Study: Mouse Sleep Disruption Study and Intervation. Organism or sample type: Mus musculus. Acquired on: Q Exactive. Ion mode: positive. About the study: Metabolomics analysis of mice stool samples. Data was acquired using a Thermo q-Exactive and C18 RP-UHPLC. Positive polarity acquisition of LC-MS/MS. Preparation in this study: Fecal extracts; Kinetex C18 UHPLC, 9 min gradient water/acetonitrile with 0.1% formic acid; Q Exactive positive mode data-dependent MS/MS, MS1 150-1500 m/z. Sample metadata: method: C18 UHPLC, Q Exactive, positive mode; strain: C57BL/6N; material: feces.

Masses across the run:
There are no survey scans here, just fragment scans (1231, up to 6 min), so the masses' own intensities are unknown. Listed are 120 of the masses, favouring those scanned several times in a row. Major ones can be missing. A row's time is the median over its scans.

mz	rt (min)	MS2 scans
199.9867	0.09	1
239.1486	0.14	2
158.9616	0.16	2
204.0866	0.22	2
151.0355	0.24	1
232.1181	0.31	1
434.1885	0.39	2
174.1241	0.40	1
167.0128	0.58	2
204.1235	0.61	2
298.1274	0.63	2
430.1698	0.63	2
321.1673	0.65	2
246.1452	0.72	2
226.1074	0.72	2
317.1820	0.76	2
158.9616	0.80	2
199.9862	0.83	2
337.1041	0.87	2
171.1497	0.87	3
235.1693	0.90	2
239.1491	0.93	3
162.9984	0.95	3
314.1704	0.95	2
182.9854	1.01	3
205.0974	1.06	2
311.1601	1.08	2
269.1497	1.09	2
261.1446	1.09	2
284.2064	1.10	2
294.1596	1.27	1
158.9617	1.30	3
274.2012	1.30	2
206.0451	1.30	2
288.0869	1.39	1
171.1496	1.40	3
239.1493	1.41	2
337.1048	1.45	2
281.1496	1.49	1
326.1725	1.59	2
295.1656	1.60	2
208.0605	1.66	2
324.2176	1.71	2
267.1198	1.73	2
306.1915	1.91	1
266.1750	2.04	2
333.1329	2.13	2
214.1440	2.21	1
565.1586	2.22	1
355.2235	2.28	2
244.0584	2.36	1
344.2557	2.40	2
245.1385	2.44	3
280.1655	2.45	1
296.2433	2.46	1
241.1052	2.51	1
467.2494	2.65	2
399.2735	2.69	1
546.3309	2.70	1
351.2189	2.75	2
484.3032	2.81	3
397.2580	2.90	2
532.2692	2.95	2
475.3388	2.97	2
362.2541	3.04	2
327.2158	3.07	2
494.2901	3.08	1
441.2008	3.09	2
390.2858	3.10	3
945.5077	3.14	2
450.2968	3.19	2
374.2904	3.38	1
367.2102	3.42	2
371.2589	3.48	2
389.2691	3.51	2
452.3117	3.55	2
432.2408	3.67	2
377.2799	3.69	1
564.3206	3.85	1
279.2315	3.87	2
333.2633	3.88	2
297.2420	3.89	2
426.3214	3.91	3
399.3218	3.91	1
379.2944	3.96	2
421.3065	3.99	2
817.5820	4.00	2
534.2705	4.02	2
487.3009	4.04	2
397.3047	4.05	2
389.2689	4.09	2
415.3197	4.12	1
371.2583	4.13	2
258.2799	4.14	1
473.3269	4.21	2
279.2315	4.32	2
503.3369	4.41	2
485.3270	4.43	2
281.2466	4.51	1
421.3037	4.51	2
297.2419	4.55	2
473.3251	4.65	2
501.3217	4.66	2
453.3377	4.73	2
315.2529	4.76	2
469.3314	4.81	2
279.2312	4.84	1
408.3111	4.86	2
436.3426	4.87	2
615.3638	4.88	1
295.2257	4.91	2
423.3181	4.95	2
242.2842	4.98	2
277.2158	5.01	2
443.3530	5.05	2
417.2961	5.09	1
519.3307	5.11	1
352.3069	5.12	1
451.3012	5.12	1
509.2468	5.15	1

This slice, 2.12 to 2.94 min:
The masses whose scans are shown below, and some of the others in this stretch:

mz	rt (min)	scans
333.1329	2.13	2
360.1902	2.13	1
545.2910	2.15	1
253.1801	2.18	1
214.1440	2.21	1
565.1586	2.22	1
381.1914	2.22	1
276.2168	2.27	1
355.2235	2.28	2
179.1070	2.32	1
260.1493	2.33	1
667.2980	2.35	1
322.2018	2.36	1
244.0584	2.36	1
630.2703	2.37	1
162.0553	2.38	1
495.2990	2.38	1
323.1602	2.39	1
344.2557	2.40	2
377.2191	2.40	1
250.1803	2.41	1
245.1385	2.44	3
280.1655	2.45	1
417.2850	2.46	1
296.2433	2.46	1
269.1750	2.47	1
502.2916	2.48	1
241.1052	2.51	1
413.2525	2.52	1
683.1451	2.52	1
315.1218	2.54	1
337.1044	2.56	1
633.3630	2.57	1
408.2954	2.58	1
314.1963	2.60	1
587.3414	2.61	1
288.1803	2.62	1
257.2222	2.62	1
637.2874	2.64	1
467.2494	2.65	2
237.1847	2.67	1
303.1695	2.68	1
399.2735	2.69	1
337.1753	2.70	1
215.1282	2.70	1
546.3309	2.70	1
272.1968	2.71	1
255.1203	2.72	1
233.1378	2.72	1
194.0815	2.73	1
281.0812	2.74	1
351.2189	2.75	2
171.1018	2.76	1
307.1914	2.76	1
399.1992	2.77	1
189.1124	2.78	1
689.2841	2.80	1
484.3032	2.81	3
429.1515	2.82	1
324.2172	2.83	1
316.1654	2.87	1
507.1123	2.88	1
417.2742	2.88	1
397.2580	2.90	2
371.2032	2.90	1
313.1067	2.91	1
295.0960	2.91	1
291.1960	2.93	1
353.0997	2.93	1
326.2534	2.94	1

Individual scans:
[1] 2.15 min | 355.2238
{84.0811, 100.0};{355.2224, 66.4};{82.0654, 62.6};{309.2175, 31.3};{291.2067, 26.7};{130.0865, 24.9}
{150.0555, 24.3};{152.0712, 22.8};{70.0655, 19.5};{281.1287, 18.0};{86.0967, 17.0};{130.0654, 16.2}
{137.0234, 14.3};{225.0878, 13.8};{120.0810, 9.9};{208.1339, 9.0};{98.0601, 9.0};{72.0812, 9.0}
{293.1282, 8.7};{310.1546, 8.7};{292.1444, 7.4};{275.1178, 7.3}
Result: Ion C18H31N2O5+, likely [M+H]+ of C18H30N2O5; structure open. Confidence 0.74.
Peak assignments:
  m/z 70.0655 C4H8N+
  m/z 72.0812 C4H10N+
  m/z 82.0654 C5H8N+
  m/z 84.0811 C5H10N+
  m/z 86.0967 C5H12N+
  m/z 98.0601 C5H8NO+
  m/z 120.0810 C8H10N+
  m/z 130.0654 C9H8N+
  m/z 130.0865 C6H12NO2+
  m/z 137.0234 C7H5O3+
  m/z 150.0555 C8H8NO2+
  m/z 152.0712 C8H10NO2+
  m/z 208.1339 C12H18NO2+
  m/z 225.0878 C10H13N2O4+
  m/z 291.2067 C17H27N2O2+ (loss of CH2O2 + H2O)
  m/z 309.2175 C17H29N2O3+ (loss of CH2O2)
  m/z 355.2224 C18H31N2O5+ precursor

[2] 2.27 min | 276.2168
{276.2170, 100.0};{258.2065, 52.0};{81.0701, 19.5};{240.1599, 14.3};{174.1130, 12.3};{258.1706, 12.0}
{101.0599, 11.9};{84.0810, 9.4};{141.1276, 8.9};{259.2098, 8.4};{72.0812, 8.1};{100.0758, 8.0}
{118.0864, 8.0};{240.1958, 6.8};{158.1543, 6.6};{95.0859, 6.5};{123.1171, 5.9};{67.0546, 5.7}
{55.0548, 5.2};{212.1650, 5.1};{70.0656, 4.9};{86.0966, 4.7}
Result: Ion C14H30NO4+, likely [M+H]+ of C14H29NO4; structure open. Confidence 0.91.
Peak assignments:
  m/z 55.0548 C4H7+
  m/z 67.0546 C5H7+
  m/z 70.0656 C4H8N+
  m/z 72.0812 C4H10N+
  m/z 81.0701 C6H9+
  m/z 84.0810 C5H10N+
  m/z 86.0966 C5H12N+
  m/z 95.0859 C7H11+
  m/z 100.0758 C5H10NO+
  m/z 101.0599 C5H9O2+
  m/z 118.0864 C5H12NO2+
  m/z 123.1171 C9H15+
  m/z 141.1276 C9H17O+
  m/z 158.1543 C9H20NO+
  m/z 174.1130 C8H16NO3+
  m/z 212.1650 C12H22NO2+
  m/z 240.1958 C14H26NO2+ (loss of 2 H2O)
  m/z 258.2065 C14H28NO3+ (loss of H2O)
  m/z 276.2170 C14H30NO4+ precursor

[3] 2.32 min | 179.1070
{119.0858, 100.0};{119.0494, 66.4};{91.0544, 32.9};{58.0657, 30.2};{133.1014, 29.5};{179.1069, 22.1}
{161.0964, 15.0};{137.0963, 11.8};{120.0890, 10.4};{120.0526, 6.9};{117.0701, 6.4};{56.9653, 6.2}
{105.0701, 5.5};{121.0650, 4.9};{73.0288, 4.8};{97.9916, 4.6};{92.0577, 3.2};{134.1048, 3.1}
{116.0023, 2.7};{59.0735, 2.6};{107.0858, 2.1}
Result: Ion formula C11H15O2+; adduct and structure open. Confidence 1.00.
Peak assignments:
  m/z 73.0288 C3H5O2+
  m/z 91.0544 C7H7+ (loss of C4H8O2)
  m/z 105.0701 C8H9+ (loss of C3H6O2)
  m/z 117.0701 C9H9+ (loss of C2H6O2)
  m/z 119.0494 C8H7O+ (loss of C3H8O)
  m/z 119.0858 C9H11+ (loss of C2H4O2)
  m/z 121.0650 C8H9O+ (loss of C3H6O)
  m/z 133.1014 C10H13+ (loss of CH2O2)
  m/z 137.0963 C9H13O+ (loss of C2H2O)
  m/z 161.0964 C11H13O+ (loss of H2O)
  m/z 179.1069 C11H15O2+ precursor

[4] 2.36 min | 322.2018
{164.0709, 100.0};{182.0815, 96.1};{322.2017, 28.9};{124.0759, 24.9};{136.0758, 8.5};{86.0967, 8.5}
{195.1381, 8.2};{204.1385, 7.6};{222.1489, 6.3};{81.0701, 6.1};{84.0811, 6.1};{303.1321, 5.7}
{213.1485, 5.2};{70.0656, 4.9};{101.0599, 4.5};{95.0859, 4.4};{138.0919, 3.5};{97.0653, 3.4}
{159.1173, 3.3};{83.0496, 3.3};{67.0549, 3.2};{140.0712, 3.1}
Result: Ion formula C18H28NO4+; adduct and structure open. Confidence 1.00.
Peak assignments:
  m/z 70.0656 C4H8N+
  m/z 81.0701 C6H9+
  m/z 84.0811 C5H10N+
  m/z 86.0967 C5H12N+
  m/z 95.0859 C7H11+
  m/z 101.0599 C5H9O2+
  m/z 124.0759 C7H10NO+
  m/z 136.0758 C8H10NO+
  m/z 164.0709 C9H10NO2+
  m/z 182.0815 C9H12NO3+
  m/z 195.1381 C12H19O2+
  m/z 204.1385 C13H18NO+
  m/z 213.1485 C12H21O3+
  m/z 222.1489 C13H20NO2+
  m/z 322.2017 C18H28NO4+ precursor

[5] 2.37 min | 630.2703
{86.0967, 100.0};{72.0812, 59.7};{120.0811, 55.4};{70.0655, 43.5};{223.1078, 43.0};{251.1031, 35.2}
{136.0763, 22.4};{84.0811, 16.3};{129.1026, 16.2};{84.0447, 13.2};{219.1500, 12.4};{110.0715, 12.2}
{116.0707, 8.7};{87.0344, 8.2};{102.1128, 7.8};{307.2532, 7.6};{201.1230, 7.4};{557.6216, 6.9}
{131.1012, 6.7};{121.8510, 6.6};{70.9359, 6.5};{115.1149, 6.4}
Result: Fragments with one fitting formula: 136.0763 C8H10NO+, 129.1026 C6H13N2O+, 120.0811 C8H10N+, 116.0707 C5H10NO2+, 86.0967 C5H12N+, 84.0811 C5H10N+, 84.0447 C4H6NO+, 72.0812 C4H10N+, 70.0655 C4H8N+. Formula candidates: C24H44N3O16+, score 0.17. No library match.

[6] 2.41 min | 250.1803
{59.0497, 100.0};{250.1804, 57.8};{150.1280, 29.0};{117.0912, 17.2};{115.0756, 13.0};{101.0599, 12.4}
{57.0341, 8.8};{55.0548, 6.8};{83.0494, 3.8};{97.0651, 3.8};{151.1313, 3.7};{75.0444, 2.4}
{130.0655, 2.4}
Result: Ion formula C15H24NO2+; adduct and structure open. Confidence 1.00.
Peak assignments:
  m/z 55.0548 C4H7+
  m/z 57.0341 C3H5O+
  m/z 59.0497 C3H7O+
  m/z 101.0599 C5H9O2+
  m/z 115.0756 C6H11O2+
  m/z 117.0912 C6H13O2+
  m/z 150.1280 C10H16N+
  m/z 250.1804 C15H24NO2+ precursor

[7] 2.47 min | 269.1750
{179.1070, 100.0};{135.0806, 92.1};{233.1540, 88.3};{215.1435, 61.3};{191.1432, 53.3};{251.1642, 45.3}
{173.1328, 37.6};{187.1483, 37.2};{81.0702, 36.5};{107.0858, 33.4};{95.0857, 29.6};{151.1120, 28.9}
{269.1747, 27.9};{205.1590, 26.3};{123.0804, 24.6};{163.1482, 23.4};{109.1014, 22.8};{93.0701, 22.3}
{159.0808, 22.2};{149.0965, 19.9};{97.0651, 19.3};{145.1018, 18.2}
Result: Ion formula C15H25O4+; adduct and structure open. Confidence 1.00.
Peak assignments:
  m/z 81.0702 C6H9+
  m/z 93.0701 C7H9+
  m/z 95.0857 C7H11+
  m/z 97.0651 C6H9O+
  m/z 107.0858 C8H11+
  m/z 109.1014 C8H13+
  m/z 123.0804 C8H11O+
  m/z 135.0806 C9H11O+
  m/z 145.1018 C11H13+
  m/z 149.0965 C10H13O+
  m/z 151.1120 C10H15O+
  m/z 163.1482 C12H19+
  m/z 173.1328 C13H17+
  m/z 179.1070 C11H15O2+ (loss of C4H10O2)
  m/z 187.1483 C14H19+
  m/z 191.1432 C13H19O+ (loss of C2H6O3)
  m/z 205.1590 C14H21O+ (loss of CH2O2 + H2O)
  m/z 215.1435 C15H19O+ (loss of 3 H2O)
  m/z 233.1540 C15H21O2+ (loss of 2 H2O)
  m/z 251.1642 C15H23O3+ (loss of H2O)
  m/z 269.1747 C15H25O4+ precursor

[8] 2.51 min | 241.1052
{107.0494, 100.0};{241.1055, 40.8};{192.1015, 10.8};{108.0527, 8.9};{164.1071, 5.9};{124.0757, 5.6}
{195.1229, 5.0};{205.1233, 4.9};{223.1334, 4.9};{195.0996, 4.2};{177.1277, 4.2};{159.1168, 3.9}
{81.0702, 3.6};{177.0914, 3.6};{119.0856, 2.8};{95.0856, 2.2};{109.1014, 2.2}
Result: Ion C10H18NaO5+, likely [M+Na]+ of C10H18O5; structure open. This ion alone may not settle the call. Confidence 0.91.
Peak assignments:
  m/z 107.0494 C7H7O+
  m/z 195.0996 C9H16NaO3+ (loss of CH2O2)
  m/z 241.1055 C10H18NaO5+ precursor

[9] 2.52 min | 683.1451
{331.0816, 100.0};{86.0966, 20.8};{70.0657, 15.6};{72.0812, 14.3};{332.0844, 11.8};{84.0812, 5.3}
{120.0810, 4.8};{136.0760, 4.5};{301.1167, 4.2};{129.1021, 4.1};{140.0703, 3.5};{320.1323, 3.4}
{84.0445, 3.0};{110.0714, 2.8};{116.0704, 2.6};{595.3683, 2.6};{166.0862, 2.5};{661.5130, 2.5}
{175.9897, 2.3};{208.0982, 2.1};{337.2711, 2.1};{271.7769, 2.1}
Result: Fragments with one fitting formula: 86.0966 C5H12N+, 84.0812 C5H10N+, 72.0812 C4H10N+, 70.0657 C4H8N+. No formula scored well. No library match.

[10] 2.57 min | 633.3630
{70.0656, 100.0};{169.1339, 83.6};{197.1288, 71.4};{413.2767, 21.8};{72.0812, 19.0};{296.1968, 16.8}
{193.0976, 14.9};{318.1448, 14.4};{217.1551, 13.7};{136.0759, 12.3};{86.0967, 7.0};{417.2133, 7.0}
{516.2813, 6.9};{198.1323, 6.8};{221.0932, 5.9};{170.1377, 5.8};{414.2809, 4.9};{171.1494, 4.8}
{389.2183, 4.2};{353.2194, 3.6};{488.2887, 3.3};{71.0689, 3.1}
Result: Ion C31H49N6O8+, likely [M+H]+ of C31H48N6O8; structure open. Confidence 0.95. Class: Polypeptides.
Chance of each structure for C31H48N6O8 [M+H]+:
  0.22 CC(C)C(NC(=O)C(NC(=O)C(NC(=O)C1CCCN1C(=O)C(Cc1ccc(O)cc1)NC(=O)CN)C(C)C)C(C)C)C(=O)O (in silico)
  0.78 something else
Peak assignments:
  m/z 70.0656 C4H8N+
  m/z 72.0812 C4H10N+
  m/z 86.0967 C5H12N+
  m/z 136.0759 C8H10NO+
  m/z 169.1339 C9H17N2O+
  m/z 171.1494 C9H19N2O+
  m/z 193.0976 C10H13N2O2+
  m/z 197.1288 C10H17N2O2+
  m/z 217.1551 C10H21N2O3+
  m/z 221.0932 C11H13N2O3+
  m/z 296.1968 C15H26N3O3+
  m/z 318.1448 C16H20N3O4+
  m/z 413.2767 C20H37N4O5+
  m/z 417.2133 C21H29N4O5+
  m/z 516.2813 C26H38N5O6+

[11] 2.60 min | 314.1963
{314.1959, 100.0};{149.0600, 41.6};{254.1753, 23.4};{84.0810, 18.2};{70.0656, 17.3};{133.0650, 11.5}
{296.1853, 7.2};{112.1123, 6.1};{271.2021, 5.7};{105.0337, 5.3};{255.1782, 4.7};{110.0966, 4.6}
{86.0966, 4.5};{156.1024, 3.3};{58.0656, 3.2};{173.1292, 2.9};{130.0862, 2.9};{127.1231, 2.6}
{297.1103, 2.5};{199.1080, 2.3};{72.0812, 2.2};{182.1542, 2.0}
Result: Level 4: C16H27NO5 | [M+H]+.
Peak assignments:
  m/z 58.0656 C3H8N+
  m/z 70.0656 C4H8N+
  m/z 72.0812 C4H10N+
  m/z 84.0810 C5H10N+
  m/z 86.0966 C5H12N+
  m/z 105.0337 C7H5O+
  m/z 110.0966 C7H12N+
  m/z 112.1123 C7H14N+
  m/z 130.0862 C6H12NO2+
  m/z 133.0650 C9H9O+
  m/z 149.0600 C9H9O2+
  m/z 156.1024 C8H14NO2+
  m/z 182.1542 C11H20NO+
  m/z 254.1753 C14H24NO3+ (loss of C2H4O2)
  m/z 296.1853 C16H26NO4+ (loss of H2O)
  m/z 314.1959 C16H28NO5+ precursor

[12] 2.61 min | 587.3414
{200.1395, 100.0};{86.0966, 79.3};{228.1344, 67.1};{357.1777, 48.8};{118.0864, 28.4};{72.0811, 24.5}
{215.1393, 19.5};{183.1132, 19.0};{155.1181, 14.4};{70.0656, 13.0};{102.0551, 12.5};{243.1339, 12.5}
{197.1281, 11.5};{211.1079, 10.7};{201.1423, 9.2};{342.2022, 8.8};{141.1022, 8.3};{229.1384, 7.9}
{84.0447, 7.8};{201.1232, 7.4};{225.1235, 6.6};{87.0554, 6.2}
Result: Ion C26H47N6O9+, likely [M+H]+ of C26H46N6O9; structure open. Confidence 0.93. Class: Carboxylic acids and derivatives.
Peak assignments:
  m/z 70.0656 C4H8N+
  m/z 72.0811 C4H10N+
  m/z 84.0447 C4H6NO+
  m/z 86.0966 C5H12N+
  m/z 87.0554 C3H7N2O+
  m/z 102.0551 C4H8NO2+
  m/z 118.0864 C5H12NO2+
  m/z 141.1022 C7H13N2O+
  m/z 155.1181 C8H15N2O+
  m/z 183.1132 C9H15N2O2+
  m/z 197.1281 C10H17N2O2+
  m/z 200.1395 C9H18N3O2+
  m/z 201.1232 C9H17N2O3+
  m/z 211.1079 C10H15N2O3+
  m/z 215.1393 C10H19N2O3+
  m/z 225.1235 C11H17N2O3+
  m/z 228.1344 C10H18N3O3+
  m/z 243.1339 C11H19N2O4+
  m/z 342.2022 C16H28N3O5+
  m/z 357.1777 C15H25N4O6+

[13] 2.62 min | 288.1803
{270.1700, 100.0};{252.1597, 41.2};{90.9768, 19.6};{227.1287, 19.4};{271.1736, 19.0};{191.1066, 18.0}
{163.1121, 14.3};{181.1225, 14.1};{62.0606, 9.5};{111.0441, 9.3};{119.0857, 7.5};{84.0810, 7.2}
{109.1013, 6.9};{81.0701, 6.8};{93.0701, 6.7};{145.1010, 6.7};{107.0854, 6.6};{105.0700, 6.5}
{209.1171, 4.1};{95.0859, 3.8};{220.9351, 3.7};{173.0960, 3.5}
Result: Ion C14H26NO5+, likely [M+H]+ of C14H25NO5; structure open. Confidence 0.96.
Chance of each structure for C14H25NO5 [M+H]+:
  0.31 O=C(O)CCCCCCCC(=O)CCC(=O)NCCO
  0.69 something else
Peak assignments:
  m/z 62.0606 C2H8NO+
  m/z 81.0701 C6H9+
  m/z 84.0810 C5H10N+
  m/z 93.0701 C7H9+
  m/z 105.0700 C8H9+
  m/z 107.0854 C8H11+
  m/z 109.1013 C8H13+
  m/z 111.0441 C6H7O2+
  m/z 119.0857 C9H11+
  m/z 145.1010 C11H13+
  m/z 163.1121 C11H15O+
  m/z 181.1225 C11H17O2+
  m/z 191.1066 C12H15O2+
  m/z 209.1171 C12H17O3+
  m/z 227.1287 C12H19O4+ (loss of C2H7NO)
  m/z 252.1597 C14H22NO3+ (loss of 2 H2O)
  m/z 270.1700 C14H24NO4+ (loss of H2O)

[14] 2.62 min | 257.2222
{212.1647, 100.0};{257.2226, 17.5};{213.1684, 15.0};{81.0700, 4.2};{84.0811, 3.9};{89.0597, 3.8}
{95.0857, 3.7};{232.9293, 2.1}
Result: Tentative composition C14H29N2O2+. This spectrum alone may not be enough to confirm it. Confidence 0.63.
Chance of each structure for C14H28N2O2 [M+H]+:
  0.22 N-[2-(hexanoylamino)ethyl]hexanamide, CCCCCC(=O)NCCNC(=O)CCCCC
  0.78 something else
Peak assignments:
  m/z 81.0700 C6H9+
  m/z 212.1647 C12H22NO2+ (loss of C2H7N)
  m/z 257.2226 C14H29N2O2+ precursor

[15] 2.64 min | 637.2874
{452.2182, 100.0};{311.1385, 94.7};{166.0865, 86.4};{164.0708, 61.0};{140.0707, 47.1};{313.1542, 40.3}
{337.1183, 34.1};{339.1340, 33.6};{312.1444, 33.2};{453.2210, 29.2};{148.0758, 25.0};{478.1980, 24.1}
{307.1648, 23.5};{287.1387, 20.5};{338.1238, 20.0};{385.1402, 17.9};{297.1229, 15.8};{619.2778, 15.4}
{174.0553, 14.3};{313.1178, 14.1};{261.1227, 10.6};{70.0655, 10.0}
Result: Ion C33H41N4O9+, likely [M+H]+ of C33H40N4O9; structure open. Confidence 0.91. Class: Tetrapyrroles and derivatives.
Chance of each structure for C33H40N4O9 [M+H]+:
  0.06 CC1=C(CCC(=O)O)C(=Cc2[nH]c(CC3NC(=O)C(C(O)CO)=C3C)c(C)c2CCC(=O)O)N=C1C=C1NC(=O)C(C)=C1CCO (in silico)
  0.05 Cc1c(C=O)[nH]c(Cc2[nH]c3c(c2C)C(=O)C(C(=O)O)C3c2[nH]c(CC3NC(=O)C(CO)C3C)c(C)c2CCC(=O)O)c1CCO (in silico)
  0.89 something else
Peak assignments:
  m/z 70.0655 C4H8N+
  m/z 140.0707 C7H10NO2+
  m/z 148.0758 C9H10NO+
  m/z 164.0708 C9H10NO2+
  m/z 166.0865 C9H12NO2+
  m/z 174.0553 C10H8NO2+
  m/z 261.1227 C14H17N2O3+
  m/z 287.1387 C16H19N2O3+
  m/z 297.1229 C17H17N2O3+
  m/z 307.1648 C16H23N2O4+
  m/z 311.1385 C18H19N2O3+
  m/z 313.1178 C17H17N2O4+
  m/z 313.1542 C18H21N2O3+
  m/z 337.1183 C19H17N2O4+
  m/z 338.1238 C16H20NO7+
  m/z 339.1340 C19H19N2O4+
  m/z 385.1402 C20H21N2O6+
  m/z 452.2182 C25H30N3O5+
  m/z 478.1980 C26H28N3O6+
  m/z 619.2778 C33H39N4O8+ (loss of H2O)

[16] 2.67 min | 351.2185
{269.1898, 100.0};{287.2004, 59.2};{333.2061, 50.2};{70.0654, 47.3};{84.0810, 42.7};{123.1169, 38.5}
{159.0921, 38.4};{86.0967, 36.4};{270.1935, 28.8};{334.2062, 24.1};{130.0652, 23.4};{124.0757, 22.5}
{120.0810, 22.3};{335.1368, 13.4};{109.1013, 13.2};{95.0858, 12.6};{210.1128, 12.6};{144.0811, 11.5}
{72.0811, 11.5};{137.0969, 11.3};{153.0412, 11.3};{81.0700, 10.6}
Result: Best formula C21H26N4O as [M+H]+; not identified further.
Peak assignments:
  m/z 70.0654 C4H8N+
  m/z 72.0811 C4H10N+
  m/z 81.0700 C6H9+
  m/z 84.0810 C5H10N+
  m/z 86.0967 C5H12N+
  m/z 95.0858 C7H11+
  m/z 109.1013 C8H13+
  m/z 120.0810 C8H10N+
  m/z 123.1169 C9H15+
  m/z 124.0757 C7H10NO+
  m/z 130.0652 C9H8N+
  m/z 137.0969 C9H13O+
  m/z 144.0811 C10H10N+
  m/z 159.0921 C10H11N2+
  m/z 269.1898 C19H25O+ (loss of C2H2N4)
  m/z 287.2004 C17H25N3O+•
  m/z 333.2061 C21H25N4+ (loss of H2O)

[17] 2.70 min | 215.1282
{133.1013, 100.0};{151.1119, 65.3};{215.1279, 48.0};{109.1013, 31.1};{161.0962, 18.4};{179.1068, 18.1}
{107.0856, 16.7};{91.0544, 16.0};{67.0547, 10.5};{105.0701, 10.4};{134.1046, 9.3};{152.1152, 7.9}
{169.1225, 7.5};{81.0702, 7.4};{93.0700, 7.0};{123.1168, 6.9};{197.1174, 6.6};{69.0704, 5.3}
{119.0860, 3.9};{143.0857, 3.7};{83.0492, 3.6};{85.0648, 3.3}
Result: Ion formula C11H19O4+; adduct and structure open. Confidence 1.00.
Peak assignments:
  m/z 67.0547 C5H7+
  m/z 69.0704 C5H9+
  m/z 81.0702 C6H9+
  m/z 91.0544 C7H7+
  m/z 93.0700 C7H9+
  m/z 105.0701 C8H9+
  m/z 107.0856 C8H11+
  m/z 109.1013 C8H13+
  m/z 123.1168 C9H15+ (loss of C2H4O4)
  m/z 133.1013 C10H13+
  m/z 151.1119 C10H15O+ (loss of CH2O2 + H2O)
  m/z 161.0962 C11H13O+ (loss of 3 H2O)
  m/z 169.1225 C10H17O2+ (loss of CH2O2)
  m/z 179.1068 C11H15O2+ (loss of 2 H2O)
  m/z 197.1174 C11H17O3+ (loss of H2O)
  m/z 215.1279 C11H19O4+ precursor

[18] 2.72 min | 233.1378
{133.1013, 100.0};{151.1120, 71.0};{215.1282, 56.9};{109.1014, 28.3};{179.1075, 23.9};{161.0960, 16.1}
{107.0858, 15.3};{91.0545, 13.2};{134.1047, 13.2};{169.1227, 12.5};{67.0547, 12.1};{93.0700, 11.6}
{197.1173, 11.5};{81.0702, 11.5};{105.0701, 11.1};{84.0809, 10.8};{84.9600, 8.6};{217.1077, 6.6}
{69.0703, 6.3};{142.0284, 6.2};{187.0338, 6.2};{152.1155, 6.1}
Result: Mass differences fit H2O to 215.1282, 2 H2O to 197.1173, CH2O2 + H2O to 169.1227. Fragments with one fitting formula: 133.1013 C10H13+, 109.1014 C8H13+, 107.0858 C8H11+, 105.0701 C8H9+, 93.0700 C7H9+, 91.0545 C7H7+, 84.0809 C5H10N+, 81.0702 C6H9+, 69.0703 C5H9+, 67.0547 C5H7+. No formula scored well. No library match.

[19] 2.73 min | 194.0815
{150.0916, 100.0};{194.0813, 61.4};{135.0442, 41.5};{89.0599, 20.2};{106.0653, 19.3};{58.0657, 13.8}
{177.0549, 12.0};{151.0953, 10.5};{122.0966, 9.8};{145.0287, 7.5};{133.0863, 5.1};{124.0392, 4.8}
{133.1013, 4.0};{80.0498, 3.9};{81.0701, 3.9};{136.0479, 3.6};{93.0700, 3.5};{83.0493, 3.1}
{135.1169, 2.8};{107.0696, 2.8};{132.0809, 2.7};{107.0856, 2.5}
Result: Tentative composition C10H12NO3+. Confidence 0.54.
Peak assignments:
  m/z 58.0657 C3H8N+
  m/z 89.0599 C4H9O2+
  m/z 106.0653 C7H8N+ (loss of C3H4O3)
  m/z 122.0966 C8H12N+ (loss of C2O3)
  m/z 124.0392 C6H6NO2+ (loss of C4H6O)
  m/z 135.0442 C8H7O2+ (loss of C2H5NO)
  m/z 145.0287 C9H5O2+
  m/z 150.0916 C9H12NO+ (loss of CO2)
  m/z 177.0549 C10H9O3+ (loss of NH3)
  m/z 194.0813 C10H12NO3+ precursor

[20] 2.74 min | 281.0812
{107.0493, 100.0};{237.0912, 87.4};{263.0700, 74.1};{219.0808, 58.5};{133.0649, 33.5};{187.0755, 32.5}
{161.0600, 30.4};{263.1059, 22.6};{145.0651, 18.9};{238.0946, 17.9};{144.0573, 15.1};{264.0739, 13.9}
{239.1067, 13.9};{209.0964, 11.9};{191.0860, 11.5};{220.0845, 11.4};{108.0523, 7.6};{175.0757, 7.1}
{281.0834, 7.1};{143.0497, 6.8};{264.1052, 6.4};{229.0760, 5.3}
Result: Ion formula C17H13O4+; adduct and structure open. Confidence 1.00.
Peak assignments:
  m/z 107.0493 C7H7O+
  m/z 133.0649 C9H9O+
  m/z 143.0497 C10H7O+
  m/z 144.0573 C10H8O+•
  m/z 145.0651 C10H9O+
  m/z 161.0600 C10H9O2+
  m/z 191.0860 C15H11+ (loss of C2H2O4)
  m/z 209.0964 C15H13O+ (loss of C2O3)
  m/z 219.0808 C16H11O+ (loss of CH2O3)
  m/z 237.0912 C16H13O2+ (loss of CO2)
  m/z 263.0700 C17H11O3+ (loss of H2O)
  m/z 281.0834 C17H13O4+ precursor

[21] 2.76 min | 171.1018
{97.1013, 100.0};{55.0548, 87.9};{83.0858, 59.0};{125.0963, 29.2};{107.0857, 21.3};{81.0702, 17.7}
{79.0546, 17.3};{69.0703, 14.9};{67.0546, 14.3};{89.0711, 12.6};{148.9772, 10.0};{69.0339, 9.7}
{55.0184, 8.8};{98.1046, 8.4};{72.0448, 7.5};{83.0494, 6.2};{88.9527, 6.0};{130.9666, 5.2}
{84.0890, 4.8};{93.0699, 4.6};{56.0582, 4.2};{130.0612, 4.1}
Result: Ion formula C9H15O3+; adduct and structure open. Confidence 1.00.
Peak assignments:
  m/z 55.0184 C3H3O+
  m/z 55.0548 C4H7+
  m/z 67.0546 C5H7+
  m/z 69.0339 C4H5O+
  m/z 69.0703 C5H9+
  m/z 79.0546 C6H7+ (loss of C3H8O3)
  m/z 81.0702 C6H9+ (loss of C3H6O3)
  m/z 83.0494 C5H7O+ (loss of C4H8O2)
  m/z 83.0858 C6H11+ (loss of C3H4O3)
  m/z 93.0699 C7H9+ (loss of C2H6O3)
  m/z 97.1013 C7H13+ (loss of C2H2O3)
  m/z 107.0857 C8H11+ (loss of CH2O2 + H2O)
  m/z 125.0963 C8H13O+ (loss of CH2O2)

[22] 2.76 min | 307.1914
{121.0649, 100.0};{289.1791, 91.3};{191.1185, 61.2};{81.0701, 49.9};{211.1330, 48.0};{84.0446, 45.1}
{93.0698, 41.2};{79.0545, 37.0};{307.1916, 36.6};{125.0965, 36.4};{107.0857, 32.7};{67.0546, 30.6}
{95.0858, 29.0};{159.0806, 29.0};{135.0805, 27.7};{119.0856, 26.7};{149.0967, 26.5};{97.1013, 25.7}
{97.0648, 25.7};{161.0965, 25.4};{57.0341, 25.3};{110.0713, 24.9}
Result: Fragments with one fitting formula: 149.0967 C10H13O+, 125.0965 C8H13O+, 119.0856 C9H11+, 110.0713 C5H8N3+, 107.0857 C8H11+, 97.1013 C7H13+, 95.0858 C7H11+, 93.0698 C7H9+, 84.0446 C4H6NO+, 81.0701 C6H9+, 79.0545 C6H7+, 67.0546 C5H7+, 57.0341 C3H5O+. No formula scored well. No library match.

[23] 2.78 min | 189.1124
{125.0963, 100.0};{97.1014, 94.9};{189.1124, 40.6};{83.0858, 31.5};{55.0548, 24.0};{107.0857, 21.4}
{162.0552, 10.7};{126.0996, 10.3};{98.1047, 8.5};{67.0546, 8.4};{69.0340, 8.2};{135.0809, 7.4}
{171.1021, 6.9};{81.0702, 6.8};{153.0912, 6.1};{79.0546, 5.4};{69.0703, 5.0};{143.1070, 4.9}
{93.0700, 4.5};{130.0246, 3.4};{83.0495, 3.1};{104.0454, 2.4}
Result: Level 2: Azelaic acid | C9H16O4 | [M+H]+ | OC(=O)CCCCCCCC(=O)O. Belongs to Fatty Acyls.
Peak assignments:
  m/z 55.0548 C4H7+
  m/z 67.0546 C5H7+
  m/z 69.0340 C4H5O+
  m/z 69.0703 C5H9+
  m/z 79.0546 C6H7+
  m/z 81.0702 C6H9+
  m/z 83.0495 C5H7O+
  m/z 83.0858 C6H11+
  m/z 93.0700 C7H9+
  m/z 97.1014 C7H13+ (loss of C2H4O4)
  m/z 107.0857 C8H11+
  m/z 125.0963 C8H13O+ (loss of CH2O2 + H2O)
  m/z 135.0809 C9H11O+ (loss of 3 H2O)
  m/z 143.1070 C8H15O2+ (loss of CH2O2)
  m/z 153.0912 C9H13O2+ (loss of 2 H2O)
  m/z 171.1021 C9H15O3+ (loss of H2O)
  m/z 189.1124 C9H17O4+ precursor

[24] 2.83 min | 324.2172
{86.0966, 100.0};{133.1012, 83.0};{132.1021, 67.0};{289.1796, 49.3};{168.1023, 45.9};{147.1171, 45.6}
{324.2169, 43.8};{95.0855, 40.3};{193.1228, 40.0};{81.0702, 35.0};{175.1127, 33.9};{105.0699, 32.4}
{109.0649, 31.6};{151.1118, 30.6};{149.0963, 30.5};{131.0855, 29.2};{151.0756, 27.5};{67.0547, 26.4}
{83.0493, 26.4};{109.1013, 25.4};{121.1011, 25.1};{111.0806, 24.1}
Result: Ion formula C18H30NO4+; adduct and structure open. Confidence 1.00. Class: Carboxylic acids and derivatives.
Peak assignments:
  m/z 67.0547 C5H7+
  m/z 81.0702 C6H9+
  m/z 83.0493 C5H7O+
  m/z 86.0966 C5H12N+
  m/z 95.0855 C7H11+
  m/z 105.0699 C8H9+
  m/z 109.0649 C7H9O+
  m/z 109.1013 C8H13+
  m/z 111.0806 C7H11O+
  m/z 121.1011 C9H13+
  m/z 131.0855 C10H11+
  m/z 132.1021 C6H14NO2+
  m/z 133.1012 C10H13+
  m/z 147.1171 C11H15+
  m/z 149.0963 C10H13O+
  m/z 151.0756 C9H11O2+
  m/z 151.1118 C10H15O+
  m/z 168.1023 C9H14NO2+
  m/z 175.1127 C12H15O+
  m/z 193.1228 C12H17O2+
  m/z 289.1796 C18H25O3+ (loss of H2O + NH3)
  m/z 324.2169 C18H30NO4+ precursor

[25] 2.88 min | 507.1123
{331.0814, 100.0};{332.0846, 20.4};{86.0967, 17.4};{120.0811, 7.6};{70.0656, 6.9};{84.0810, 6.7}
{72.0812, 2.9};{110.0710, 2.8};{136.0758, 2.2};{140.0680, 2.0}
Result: Mass differences fit C6H8O6 to 331.0814. Fragments with one fitting formula: 120.0811 C8H10N+, 86.0967 C5H12N+, 84.0810 C5H10N+, 70.0656 C4H8N+. No formula scored well. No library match.

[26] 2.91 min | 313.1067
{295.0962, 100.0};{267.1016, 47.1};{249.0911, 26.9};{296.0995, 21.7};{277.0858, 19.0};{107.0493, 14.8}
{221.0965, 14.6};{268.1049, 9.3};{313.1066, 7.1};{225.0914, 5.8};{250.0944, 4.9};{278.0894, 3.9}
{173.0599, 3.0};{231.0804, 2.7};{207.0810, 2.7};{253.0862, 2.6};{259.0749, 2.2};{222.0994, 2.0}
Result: Ion C18H17O5+, likely [M+H]+ of C18H16O5; structure open. Confidence 0.87.
Peak assignments:
  m/z 107.0493 C7H7O+
  m/z 221.0965 C16H13O+ (loss of C2H4O4)
  m/z 225.0914 C15H13O2+ (loss of C3H4O3)
  m/z 249.0911 C17H13O2+ (loss of CH2O2 + H2O)
  m/z 267.1016 C17H15O3+ (loss of CH2O2)
  m/z 277.0858 C18H13O3+ (loss of 2 H2O)
  m/z 295.0962 C18H15O4+ (loss of H2O)
  m/z 313.1066 C18H17O5+ precursor

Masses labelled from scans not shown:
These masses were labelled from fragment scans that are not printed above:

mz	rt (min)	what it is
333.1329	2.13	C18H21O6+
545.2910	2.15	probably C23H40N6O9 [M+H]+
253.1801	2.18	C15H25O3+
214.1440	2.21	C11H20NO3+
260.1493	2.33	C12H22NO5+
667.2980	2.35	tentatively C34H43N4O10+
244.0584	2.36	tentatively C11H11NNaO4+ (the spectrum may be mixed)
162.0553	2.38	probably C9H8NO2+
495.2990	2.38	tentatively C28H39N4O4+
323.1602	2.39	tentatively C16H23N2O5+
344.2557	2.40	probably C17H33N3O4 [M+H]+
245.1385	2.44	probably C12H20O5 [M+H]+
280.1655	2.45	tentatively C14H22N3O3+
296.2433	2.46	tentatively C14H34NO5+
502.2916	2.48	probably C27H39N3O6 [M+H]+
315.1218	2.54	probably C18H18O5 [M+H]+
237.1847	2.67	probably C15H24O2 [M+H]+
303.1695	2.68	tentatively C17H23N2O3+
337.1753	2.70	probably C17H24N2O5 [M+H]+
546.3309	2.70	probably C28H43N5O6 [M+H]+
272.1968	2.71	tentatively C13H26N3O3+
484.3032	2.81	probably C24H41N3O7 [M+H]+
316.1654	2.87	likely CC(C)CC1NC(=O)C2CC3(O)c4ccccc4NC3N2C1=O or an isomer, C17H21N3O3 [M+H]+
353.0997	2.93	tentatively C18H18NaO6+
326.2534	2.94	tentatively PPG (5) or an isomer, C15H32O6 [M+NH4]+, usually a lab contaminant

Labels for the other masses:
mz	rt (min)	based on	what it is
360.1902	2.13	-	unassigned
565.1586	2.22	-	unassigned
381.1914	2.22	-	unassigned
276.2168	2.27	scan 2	probably C14H29NO4 [M+H]+
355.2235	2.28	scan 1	probably C18H30N2O5 [M+H]+
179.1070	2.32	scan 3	C11H15O2+
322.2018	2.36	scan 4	C18H28NO4+
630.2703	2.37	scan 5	unassigned
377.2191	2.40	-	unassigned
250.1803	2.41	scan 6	C15H24NO2+
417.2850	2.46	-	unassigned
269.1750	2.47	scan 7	C15H25O4+
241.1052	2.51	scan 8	probably C10H18O5 [M+Na]+
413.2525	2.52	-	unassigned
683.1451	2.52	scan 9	unassigned
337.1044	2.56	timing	probably [M+Na]+ of the molecule that gives 315.1218 (C18H18O5)
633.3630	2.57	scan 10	probably C31H48N6O8 [M+H]+
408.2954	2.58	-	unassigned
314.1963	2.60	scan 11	probably C16H27NO5 [M+H]+
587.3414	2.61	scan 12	probably C26H46N6O9 [M+H]+
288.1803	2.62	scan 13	probably C14H25NO5 [M+H]+
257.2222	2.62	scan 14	tentatively C14H29N2O2+
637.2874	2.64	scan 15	probably C33H40N4O9 [M+H]+
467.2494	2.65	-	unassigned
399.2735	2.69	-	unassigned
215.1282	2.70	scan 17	C11H19O4+
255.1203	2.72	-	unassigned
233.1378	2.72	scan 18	unassigned
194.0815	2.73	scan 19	tentatively C10H12NO3+
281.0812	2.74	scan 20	C17H13O4+
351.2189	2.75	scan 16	probably C21H26N4O [M+H]+
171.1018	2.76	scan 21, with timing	probably [M+H-H2O]+ of the molecule that gives 189.1124 (putatively Azelaic acid)
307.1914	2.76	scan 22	unassigned
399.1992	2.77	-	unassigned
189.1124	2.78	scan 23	putatively Azelaic acid, C9H16O4 [M+H]+
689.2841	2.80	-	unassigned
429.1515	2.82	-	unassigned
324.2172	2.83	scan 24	C18H30NO4+
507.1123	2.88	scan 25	unassigned
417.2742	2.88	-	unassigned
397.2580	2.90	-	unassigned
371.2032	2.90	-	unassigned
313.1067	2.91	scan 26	probably C18H16O5 [M+H]+
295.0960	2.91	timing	probably [M+H-H2O]+ of the molecule that gives 313.1067 (C18H16O5)
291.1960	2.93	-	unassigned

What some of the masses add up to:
- At 2.54 min, 2 masses probably come from one molecule, C18H18O5: 315.1218 [M+H]+ and 337.1044 [M+Na]+.
- At 2.78 min, 2 masses probably come from one molecule, putatively Azelaic acid (C9H16O4): 189.1124 [M+H]+ and 171.1018 [M+H-H2O]+.
- At 2.91 min, 2 masses probably come from one molecule, C18H16O5: 313.1067 [M+H]+ and 295.0960 [M+H-H2O]+.